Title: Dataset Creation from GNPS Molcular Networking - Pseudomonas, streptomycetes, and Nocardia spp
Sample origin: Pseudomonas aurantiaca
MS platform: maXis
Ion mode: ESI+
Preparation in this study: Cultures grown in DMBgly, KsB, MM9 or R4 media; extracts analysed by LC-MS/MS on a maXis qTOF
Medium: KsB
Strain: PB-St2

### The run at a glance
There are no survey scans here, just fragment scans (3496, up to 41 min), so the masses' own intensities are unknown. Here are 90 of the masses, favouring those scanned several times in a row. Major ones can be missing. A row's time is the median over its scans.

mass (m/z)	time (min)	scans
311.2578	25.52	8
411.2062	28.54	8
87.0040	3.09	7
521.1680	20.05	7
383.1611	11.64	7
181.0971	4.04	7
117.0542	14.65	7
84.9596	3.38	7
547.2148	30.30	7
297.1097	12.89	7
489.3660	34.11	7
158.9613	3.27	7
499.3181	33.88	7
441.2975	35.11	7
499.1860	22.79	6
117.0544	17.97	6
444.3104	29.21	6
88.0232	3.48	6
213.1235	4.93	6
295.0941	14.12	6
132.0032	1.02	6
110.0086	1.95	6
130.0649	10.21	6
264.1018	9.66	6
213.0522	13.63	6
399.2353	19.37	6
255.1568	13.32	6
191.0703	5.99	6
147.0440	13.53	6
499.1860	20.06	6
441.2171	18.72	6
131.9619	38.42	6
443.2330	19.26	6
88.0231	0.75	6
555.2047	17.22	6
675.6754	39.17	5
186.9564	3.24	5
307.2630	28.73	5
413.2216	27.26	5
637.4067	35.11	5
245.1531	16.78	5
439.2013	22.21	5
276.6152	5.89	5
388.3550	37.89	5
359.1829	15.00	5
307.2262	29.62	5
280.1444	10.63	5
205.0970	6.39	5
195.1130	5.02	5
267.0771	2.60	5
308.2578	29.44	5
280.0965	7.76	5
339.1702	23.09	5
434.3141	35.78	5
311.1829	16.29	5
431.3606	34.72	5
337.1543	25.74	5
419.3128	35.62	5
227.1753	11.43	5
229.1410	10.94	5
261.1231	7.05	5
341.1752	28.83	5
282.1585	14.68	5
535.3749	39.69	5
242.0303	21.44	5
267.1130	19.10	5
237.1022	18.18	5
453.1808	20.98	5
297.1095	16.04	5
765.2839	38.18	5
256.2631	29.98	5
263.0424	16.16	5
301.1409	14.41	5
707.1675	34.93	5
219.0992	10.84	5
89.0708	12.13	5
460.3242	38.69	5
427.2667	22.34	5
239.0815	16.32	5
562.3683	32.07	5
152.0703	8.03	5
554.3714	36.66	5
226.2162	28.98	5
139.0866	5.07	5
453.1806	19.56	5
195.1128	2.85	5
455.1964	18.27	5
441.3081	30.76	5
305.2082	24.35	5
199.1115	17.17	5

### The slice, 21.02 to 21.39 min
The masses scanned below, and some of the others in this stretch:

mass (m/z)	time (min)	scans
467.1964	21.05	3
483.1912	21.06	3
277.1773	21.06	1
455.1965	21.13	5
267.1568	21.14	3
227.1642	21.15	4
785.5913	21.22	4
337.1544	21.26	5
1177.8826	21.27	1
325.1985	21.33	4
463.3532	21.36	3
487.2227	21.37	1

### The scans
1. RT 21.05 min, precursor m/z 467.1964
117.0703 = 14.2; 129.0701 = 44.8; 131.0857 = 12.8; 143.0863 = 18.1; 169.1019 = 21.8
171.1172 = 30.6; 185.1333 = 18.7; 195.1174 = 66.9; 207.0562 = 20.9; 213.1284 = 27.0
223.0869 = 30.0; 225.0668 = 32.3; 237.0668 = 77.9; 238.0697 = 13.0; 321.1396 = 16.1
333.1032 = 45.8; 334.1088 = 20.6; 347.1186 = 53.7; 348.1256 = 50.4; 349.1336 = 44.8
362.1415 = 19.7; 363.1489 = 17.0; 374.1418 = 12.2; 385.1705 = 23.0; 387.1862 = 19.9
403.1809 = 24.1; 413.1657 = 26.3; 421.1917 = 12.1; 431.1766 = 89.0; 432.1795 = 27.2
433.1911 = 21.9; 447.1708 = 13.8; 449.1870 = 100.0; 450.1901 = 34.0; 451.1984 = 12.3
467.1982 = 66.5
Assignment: Likely metal adduct ion.

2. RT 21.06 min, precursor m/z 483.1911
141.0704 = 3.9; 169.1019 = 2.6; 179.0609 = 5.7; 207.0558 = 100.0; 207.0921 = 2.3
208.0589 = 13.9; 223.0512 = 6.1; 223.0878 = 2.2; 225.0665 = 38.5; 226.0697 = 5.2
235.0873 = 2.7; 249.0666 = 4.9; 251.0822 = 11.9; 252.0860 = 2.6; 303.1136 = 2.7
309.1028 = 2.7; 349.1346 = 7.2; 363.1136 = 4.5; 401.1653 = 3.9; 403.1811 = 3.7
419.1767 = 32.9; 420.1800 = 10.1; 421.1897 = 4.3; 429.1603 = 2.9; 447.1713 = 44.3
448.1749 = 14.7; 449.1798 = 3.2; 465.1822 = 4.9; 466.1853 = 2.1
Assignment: Ion C29H27N2O5+, likely [M+H]+ of C29H26N2O5; structure open.
Peak formulas, by exact mass:
  179.0609 C12H7N2+
  207.0558 C13H7N2O+
  223.0512 C13H7N2O2+
  225.0665 C13H9N2O2+
  249.0666 C15H9N2O2+
  251.0822 C15H11N2O2+
  349.1346 C24H17N2O+
  363.1136 C24H15N2O2+
  419.1767 C28H23N2O2+
  447.1713 C29H23N2O3+
  465.1822 C29H25N2O4+

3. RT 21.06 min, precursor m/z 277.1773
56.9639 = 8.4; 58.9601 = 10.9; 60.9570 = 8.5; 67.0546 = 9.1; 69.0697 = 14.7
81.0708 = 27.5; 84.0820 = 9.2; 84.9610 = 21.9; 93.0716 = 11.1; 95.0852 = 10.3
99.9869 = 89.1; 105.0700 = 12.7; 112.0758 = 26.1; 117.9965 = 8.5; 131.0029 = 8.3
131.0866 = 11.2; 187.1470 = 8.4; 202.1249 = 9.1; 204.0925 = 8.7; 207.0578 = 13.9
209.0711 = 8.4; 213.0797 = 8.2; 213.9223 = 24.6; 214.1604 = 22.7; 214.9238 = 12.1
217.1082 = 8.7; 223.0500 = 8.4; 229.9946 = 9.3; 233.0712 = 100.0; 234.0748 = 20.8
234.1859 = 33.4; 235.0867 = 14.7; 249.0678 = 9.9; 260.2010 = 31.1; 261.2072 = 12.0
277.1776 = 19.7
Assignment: Small ions: 112.0758 C6H10NO+, 95.0852 C7H11+, 69.0697 C5H9+, 67.0546 C5H7+. Formula: undetermined. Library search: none.

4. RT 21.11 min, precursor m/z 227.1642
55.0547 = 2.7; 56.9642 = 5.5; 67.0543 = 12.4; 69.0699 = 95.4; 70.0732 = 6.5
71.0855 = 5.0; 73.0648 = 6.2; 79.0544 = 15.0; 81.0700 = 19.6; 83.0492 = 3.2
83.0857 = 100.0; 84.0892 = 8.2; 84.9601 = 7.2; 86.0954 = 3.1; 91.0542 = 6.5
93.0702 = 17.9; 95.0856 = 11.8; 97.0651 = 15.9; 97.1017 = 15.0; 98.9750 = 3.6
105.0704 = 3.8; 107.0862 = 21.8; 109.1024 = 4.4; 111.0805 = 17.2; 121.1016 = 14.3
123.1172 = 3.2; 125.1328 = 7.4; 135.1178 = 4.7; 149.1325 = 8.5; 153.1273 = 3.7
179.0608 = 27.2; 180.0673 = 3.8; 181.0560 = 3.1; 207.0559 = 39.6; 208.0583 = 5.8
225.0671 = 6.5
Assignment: Composition C13H23O3+; not identified further.
Peak formulas, by exact mass:
  67.0543 C5H7+
  69.0699 C5H9+
  71.0855 C5H11+
  73.0648 C4H9O+
  79.0544 C6H7+
  81.0700 C6H9+
  83.0857 C6H11+
  91.0542 C7H7+
  93.0702 C7H9+
  95.0856 C7H11+
  97.0651 C6H9O+
  97.1017 C7H13+
  107.0862 C8H11+
  109.1024 C8H13+
  111.0805 C7H11O+
  121.1016 C9H13+
  125.1328 C9H17+
  135.1178 C10H15+
  149.1325 C11H17+

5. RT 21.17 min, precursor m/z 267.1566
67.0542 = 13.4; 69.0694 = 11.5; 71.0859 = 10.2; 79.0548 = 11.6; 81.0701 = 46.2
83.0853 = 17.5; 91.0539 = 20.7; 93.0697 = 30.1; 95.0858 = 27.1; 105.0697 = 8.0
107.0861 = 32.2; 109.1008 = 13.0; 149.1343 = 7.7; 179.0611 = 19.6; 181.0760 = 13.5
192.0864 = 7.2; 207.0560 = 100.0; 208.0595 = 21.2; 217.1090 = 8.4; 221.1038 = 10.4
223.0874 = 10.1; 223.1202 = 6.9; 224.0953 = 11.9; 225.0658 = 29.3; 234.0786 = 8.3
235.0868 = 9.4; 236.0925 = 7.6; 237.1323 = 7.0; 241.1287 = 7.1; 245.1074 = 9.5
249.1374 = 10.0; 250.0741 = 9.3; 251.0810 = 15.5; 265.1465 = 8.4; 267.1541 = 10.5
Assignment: Small ions: 109.1008 C8H13+, 95.0858 C7H11+, 83.0853 C6H11+, 81.0701 C6H9+, 71.0859 C5H11+, 69.0694 C5H9+, 67.0542 C5H7+. Formula: undetermined. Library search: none.

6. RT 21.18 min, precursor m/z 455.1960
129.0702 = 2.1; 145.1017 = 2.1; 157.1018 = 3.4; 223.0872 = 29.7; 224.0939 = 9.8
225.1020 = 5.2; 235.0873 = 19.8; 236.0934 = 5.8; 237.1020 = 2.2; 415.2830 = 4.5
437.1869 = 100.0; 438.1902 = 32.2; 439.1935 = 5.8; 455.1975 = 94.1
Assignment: Tentative composition C28H27N2O4+.
Peak formulas, by exact mass:
  223.0872 C14H11N2O+
  225.1020 C14H13N2O+
  235.0873 C15H11N2O+
  437.1869 C28H25N2O3+
  455.1975 C28H27N2O4+ precursor

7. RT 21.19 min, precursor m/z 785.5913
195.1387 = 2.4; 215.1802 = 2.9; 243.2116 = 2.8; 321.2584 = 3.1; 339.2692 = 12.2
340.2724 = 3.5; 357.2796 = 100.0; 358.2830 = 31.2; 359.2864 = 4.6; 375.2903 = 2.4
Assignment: Composition C48H81O8+; not identified further. Likely class: Steroids and steroid derivatives.
Peak formulas, by exact mass:
  339.2692 C24H35O+
  357.2796 C24H37O2+

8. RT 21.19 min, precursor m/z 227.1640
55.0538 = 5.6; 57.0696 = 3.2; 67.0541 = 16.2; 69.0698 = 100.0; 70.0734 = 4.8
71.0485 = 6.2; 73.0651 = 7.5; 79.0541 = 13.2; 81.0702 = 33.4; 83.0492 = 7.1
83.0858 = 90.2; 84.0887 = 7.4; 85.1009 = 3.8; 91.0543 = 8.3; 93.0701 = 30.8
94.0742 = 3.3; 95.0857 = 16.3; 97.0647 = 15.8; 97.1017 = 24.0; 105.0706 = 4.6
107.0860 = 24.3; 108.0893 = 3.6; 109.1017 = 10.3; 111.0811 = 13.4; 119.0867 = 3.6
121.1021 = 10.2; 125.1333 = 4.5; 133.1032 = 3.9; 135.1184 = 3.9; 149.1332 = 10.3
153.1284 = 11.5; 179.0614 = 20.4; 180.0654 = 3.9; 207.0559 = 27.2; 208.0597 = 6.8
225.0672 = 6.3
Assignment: Composition C13H23O3+; not identified further. A better scan would help confirm this.
Peak formulas, by exact mass:
  55.0538 C4H7+
  67.0541 C5H7+
  69.0698 C5H9+
  71.0485 C4H7O+
  73.0651 C4H9O+
  79.0541 C6H7+
  81.0702 C6H9+
  83.0492 C5H7O+
  83.0858 C6H11+
  91.0543 C7H7+
  93.0701 C7H9+
  95.0857 C7H11+
  97.0647 C6H9O+
  97.1017 C7H13+
  105.0706 C8H9+
  107.0860 C8H11+
  109.1017 C8H13+
  111.0811 C7H11O+
  121.1021 C9H13+
  125.1333 C9H17+
  149.1332 C11H17+
  153.1284 C10H17O+

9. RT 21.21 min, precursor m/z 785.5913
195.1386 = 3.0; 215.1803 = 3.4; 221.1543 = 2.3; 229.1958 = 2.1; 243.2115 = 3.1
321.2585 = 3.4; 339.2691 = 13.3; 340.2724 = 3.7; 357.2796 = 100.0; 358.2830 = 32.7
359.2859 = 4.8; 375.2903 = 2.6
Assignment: Composition C48H81O8+; not identified further. Likely class: Steroids and steroid derivatives.
Peak formulas, by exact mass:
  339.2691 C24H35O+
  357.2796 C24H37O2+

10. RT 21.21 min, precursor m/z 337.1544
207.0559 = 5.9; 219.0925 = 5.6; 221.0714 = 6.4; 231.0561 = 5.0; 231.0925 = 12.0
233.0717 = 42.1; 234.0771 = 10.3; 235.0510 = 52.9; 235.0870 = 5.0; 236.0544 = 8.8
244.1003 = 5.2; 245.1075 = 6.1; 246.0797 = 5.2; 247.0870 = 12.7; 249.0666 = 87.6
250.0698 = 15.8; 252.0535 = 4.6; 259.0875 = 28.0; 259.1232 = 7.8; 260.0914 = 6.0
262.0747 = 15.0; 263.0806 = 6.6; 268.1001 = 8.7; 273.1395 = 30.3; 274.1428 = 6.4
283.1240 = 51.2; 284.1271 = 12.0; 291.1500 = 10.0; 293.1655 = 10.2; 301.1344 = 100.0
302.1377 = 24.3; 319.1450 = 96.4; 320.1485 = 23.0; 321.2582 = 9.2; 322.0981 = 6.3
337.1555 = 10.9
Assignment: Ion C20H21N2O3+, likely [M+H]+ of C20H20N2O3; structure open. Likely class: Diazanaphthalenes.
Peak formulas, by exact mass:
  207.0559 C13H7N2O+
  219.0925 C15H11N2+
  221.0714 C14H9N2O+
  231.0925 C16H11N2+
  233.0717 C15H9N2O+
  235.0870 C15H11N2O+
  245.1075 C17H13N2+
  247.0870 C16H11N2O+
  249.0666 C15H9N2O2+
  259.0875 C17H11N2O+
  259.1232 C18H15N2+
  262.0747 C16H10N2O2+•
  273.1395 C19H17N2+
  283.1240 C20H15N2+
  291.1500 C19H19N2O+
  293.1655 C19H21N2O+
  301.1344 C20H17N2O+
  319.1450 C20H19N2O2+
  337.1555 C20H21N2O3+ precursor

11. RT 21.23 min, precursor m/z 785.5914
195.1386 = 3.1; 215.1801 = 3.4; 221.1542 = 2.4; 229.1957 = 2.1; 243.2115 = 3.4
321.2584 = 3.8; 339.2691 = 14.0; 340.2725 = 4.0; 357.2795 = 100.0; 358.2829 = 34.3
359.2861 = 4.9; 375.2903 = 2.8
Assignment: Composition C48H81O8+; not identified further. Likely class: Steroids and steroid derivatives.
Peak formulas, by exact mass:
  339.2691 C24H35O+
  357.2795 C24H37O2+

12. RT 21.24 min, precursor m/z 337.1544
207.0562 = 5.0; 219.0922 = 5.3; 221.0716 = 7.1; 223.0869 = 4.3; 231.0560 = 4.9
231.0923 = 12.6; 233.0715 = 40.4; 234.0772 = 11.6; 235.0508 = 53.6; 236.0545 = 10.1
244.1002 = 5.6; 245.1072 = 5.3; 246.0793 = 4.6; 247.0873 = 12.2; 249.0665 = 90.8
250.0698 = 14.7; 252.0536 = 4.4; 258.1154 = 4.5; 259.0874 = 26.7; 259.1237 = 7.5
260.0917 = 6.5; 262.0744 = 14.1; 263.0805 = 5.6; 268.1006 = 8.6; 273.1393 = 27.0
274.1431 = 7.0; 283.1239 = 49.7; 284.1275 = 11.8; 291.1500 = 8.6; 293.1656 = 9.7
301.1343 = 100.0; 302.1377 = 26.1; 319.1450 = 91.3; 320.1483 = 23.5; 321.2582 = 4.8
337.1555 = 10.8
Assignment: Ion C20H21N2O3+, likely [M+H]+ of C20H20N2O3; structure open. Likely class: Diazanaphthalenes.
Peak formulas, by exact mass:
  207.0562 C13H7N2O+
  219.0922 C15H11N2+
  221.0716 C14H9N2O+
  223.0869 C14H11N2O+
  231.0923 C16H11N2+
  233.0715 C15H9N2O+
  245.1072 C17H13N2+
  247.0873 C16H11N2O+
  249.0665 C15H9N2O2+
  259.0874 C17H11N2O+
  259.1237 C18H15N2+
  262.0744 C16H10N2O2+•
  273.1393 C19H17N2+
  283.1239 C20H15N2+
  291.1500 C19H19N2O+
  293.1656 C19H21N2O+
  301.1343 C20H17N2O+
  319.1450 C20H19N2O2+
  337.1555 C20H21N2O3+ precursor

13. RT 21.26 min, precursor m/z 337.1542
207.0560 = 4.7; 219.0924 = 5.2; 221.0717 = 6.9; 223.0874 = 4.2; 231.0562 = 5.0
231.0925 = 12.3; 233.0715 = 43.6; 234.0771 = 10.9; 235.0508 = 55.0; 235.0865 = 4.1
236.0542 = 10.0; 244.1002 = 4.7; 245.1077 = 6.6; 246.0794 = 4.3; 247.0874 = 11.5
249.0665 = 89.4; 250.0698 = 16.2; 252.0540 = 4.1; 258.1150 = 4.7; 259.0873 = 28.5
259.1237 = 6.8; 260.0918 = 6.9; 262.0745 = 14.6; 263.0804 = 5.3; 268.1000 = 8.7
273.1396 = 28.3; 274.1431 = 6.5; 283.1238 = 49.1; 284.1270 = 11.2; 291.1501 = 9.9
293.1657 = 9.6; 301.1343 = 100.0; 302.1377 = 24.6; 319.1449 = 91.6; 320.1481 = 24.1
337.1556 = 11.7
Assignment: Ion C20H21N2O3+, likely [M+H]+ of C20H20N2O3; structure open. Likely class: Diazanaphthalenes.
Peak formulas, by exact mass:
  207.0560 C13H7N2O+
  219.0924 C15H11N2+
  221.0717 C14H9N2O+
  223.0874 C14H11N2O+
  231.0925 C16H11N2+
  233.0715 C15H9N2O+
  235.0865 C15H11N2O+
  245.1077 C17H13N2+
  247.0874 C16H11N2O+
  249.0665 C15H9N2O2+
  259.0873 C17H11N2O+
  259.1237 C18H15N2+
  262.0745 C16H10N2O2+•
  273.1396 C19H17N2+
  283.1238 C20H15N2+
  291.1501 C19H19N2O+
  293.1657 C19H21N2O+
  301.1343 C20H17N2O+
  319.1449 C20H19N2O2+
  337.1556 C20H21N2O3+ precursor

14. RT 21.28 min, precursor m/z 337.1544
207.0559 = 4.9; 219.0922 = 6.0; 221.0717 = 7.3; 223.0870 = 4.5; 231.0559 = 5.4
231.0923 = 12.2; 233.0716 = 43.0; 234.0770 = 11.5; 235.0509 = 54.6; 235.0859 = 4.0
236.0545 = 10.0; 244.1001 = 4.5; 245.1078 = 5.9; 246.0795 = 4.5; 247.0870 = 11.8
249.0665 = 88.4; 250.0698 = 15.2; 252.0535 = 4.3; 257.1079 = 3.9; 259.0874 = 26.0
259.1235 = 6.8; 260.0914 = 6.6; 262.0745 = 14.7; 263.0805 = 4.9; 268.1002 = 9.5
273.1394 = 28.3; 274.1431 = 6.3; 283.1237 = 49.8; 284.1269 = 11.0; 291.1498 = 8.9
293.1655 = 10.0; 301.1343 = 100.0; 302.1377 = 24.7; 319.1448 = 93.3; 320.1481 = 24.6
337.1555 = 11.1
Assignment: Ion C20H21N2O3+, likely [M+H]+ of C20H20N2O3; structure open. Likely class: Diazanaphthalenes.
Peak formulas, by exact mass:
  207.0559 C13H7N2O+
  219.0922 C15H11N2+
  221.0717 C14H9N2O+
  223.0870 C14H11N2O+
  231.0923 C16H11N2+
  233.0716 C15H9N2O+
  245.1078 C17H13N2+
  247.0870 C16H11N2O+
  249.0665 C15H9N2O2+
  259.0874 C17H11N2O+
  259.1235 C18H15N2+
  262.0745 C16H10N2O2+•
  273.1394 C19H17N2+
  283.1237 C20H15N2+
  291.1498 C19H19N2O+
  293.1655 C19H21N2O+
  301.1343 C20H17N2O+
  319.1448 C20H19N2O2+
  337.1555 C20H21N2O3+ precursor

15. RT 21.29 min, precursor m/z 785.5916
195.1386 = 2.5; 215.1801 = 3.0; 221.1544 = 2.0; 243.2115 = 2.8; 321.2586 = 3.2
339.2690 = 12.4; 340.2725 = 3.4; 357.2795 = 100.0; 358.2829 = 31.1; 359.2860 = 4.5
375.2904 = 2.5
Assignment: Composition C48H81O8+; not identified further. Likely class: Steroids and steroid derivatives.
Peak formulas, by exact mass:
  339.2690 C24H35O+
  357.2795 C24H37O2+

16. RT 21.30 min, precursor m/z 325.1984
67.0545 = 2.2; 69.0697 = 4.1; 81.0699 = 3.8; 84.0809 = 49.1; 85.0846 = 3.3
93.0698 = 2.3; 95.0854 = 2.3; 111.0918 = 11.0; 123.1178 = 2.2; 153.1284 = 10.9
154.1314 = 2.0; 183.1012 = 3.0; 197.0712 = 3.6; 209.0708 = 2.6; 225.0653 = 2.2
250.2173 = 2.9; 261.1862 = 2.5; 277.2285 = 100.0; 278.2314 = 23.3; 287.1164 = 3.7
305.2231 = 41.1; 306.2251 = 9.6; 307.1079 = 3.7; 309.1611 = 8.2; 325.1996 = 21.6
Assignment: Small ions: 153.1284 C10H17O+, 111.0918 C6H11N2+, 84.0809 C5H10N+. Formula: undetermined. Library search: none.

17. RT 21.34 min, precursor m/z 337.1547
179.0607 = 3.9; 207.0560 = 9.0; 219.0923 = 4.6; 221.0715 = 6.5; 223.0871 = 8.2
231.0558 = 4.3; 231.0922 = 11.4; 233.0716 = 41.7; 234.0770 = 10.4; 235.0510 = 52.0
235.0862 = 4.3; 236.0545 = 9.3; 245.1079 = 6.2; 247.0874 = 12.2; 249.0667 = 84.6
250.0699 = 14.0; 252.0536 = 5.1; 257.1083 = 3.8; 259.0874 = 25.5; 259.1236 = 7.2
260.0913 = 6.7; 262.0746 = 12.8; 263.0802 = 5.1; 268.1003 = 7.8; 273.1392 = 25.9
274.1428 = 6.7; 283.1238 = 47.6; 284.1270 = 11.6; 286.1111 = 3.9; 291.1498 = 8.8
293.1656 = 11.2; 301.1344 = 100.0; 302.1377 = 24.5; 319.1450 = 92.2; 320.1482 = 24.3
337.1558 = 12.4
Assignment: Ion C20H21N2O3+, likely [M+H]+ of C20H20N2O3; structure open. Likely class: Diazanaphthalenes.
Peak formulas, by exact mass:
  207.0560 C13H7N2O+
  219.0923 C15H11N2+
  221.0715 C14H9N2O+
  223.0871 C14H11N2O+
  231.0922 C16H11N2+
  233.0716 C15H9N2O+
  235.0862 C15H11N2O+
  245.1079 C17H13N2+
  247.0874 C16H11N2O+
  249.0667 C15H9N2O2+
  259.0874 C17H11N2O+
  259.1236 C18H15N2+
  262.0746 C16H10N2O2+•
  273.1392 C19H17N2+
  283.1238 C20H15N2+
  291.1498 C19H19N2O+
  293.1656 C19H21N2O+
  301.1344 C20H17N2O+
  319.1450 C20H19N2O2+
  337.1558 C20H21N2O3+ precursor

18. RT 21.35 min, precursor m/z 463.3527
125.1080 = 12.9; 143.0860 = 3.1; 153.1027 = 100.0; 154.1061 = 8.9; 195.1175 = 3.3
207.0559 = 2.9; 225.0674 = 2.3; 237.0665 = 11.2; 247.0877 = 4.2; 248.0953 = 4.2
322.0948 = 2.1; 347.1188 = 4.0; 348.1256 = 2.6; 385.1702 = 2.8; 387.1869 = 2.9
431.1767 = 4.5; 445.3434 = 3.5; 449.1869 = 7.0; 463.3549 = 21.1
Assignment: Ranked ion formulas (unconfirmed): C27H47N2O4+ 0.94. The first would be C27H46N2O4 as [M+H]+. Under C27H47N2O4+: peaks explained: 153.1027 C8H13N2O+, 125.1080 C7H13N2+. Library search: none.

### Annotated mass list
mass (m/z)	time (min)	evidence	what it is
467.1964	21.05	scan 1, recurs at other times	probably a metal adduct ion (perhaps background, or a peak's tail)
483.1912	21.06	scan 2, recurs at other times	probably C29H26N2O5 [M+H]+ (perhaps background, or a peak's tail)
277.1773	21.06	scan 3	no label
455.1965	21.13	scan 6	tentatively C28H27N2O4+
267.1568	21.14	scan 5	no label
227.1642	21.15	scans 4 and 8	C13H23O3+
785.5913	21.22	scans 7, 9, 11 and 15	C48H81O8+
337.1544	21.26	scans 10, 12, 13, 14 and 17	probably C20H20N2O3 [M+H]+
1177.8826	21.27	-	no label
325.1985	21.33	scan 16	no label
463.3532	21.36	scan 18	no label
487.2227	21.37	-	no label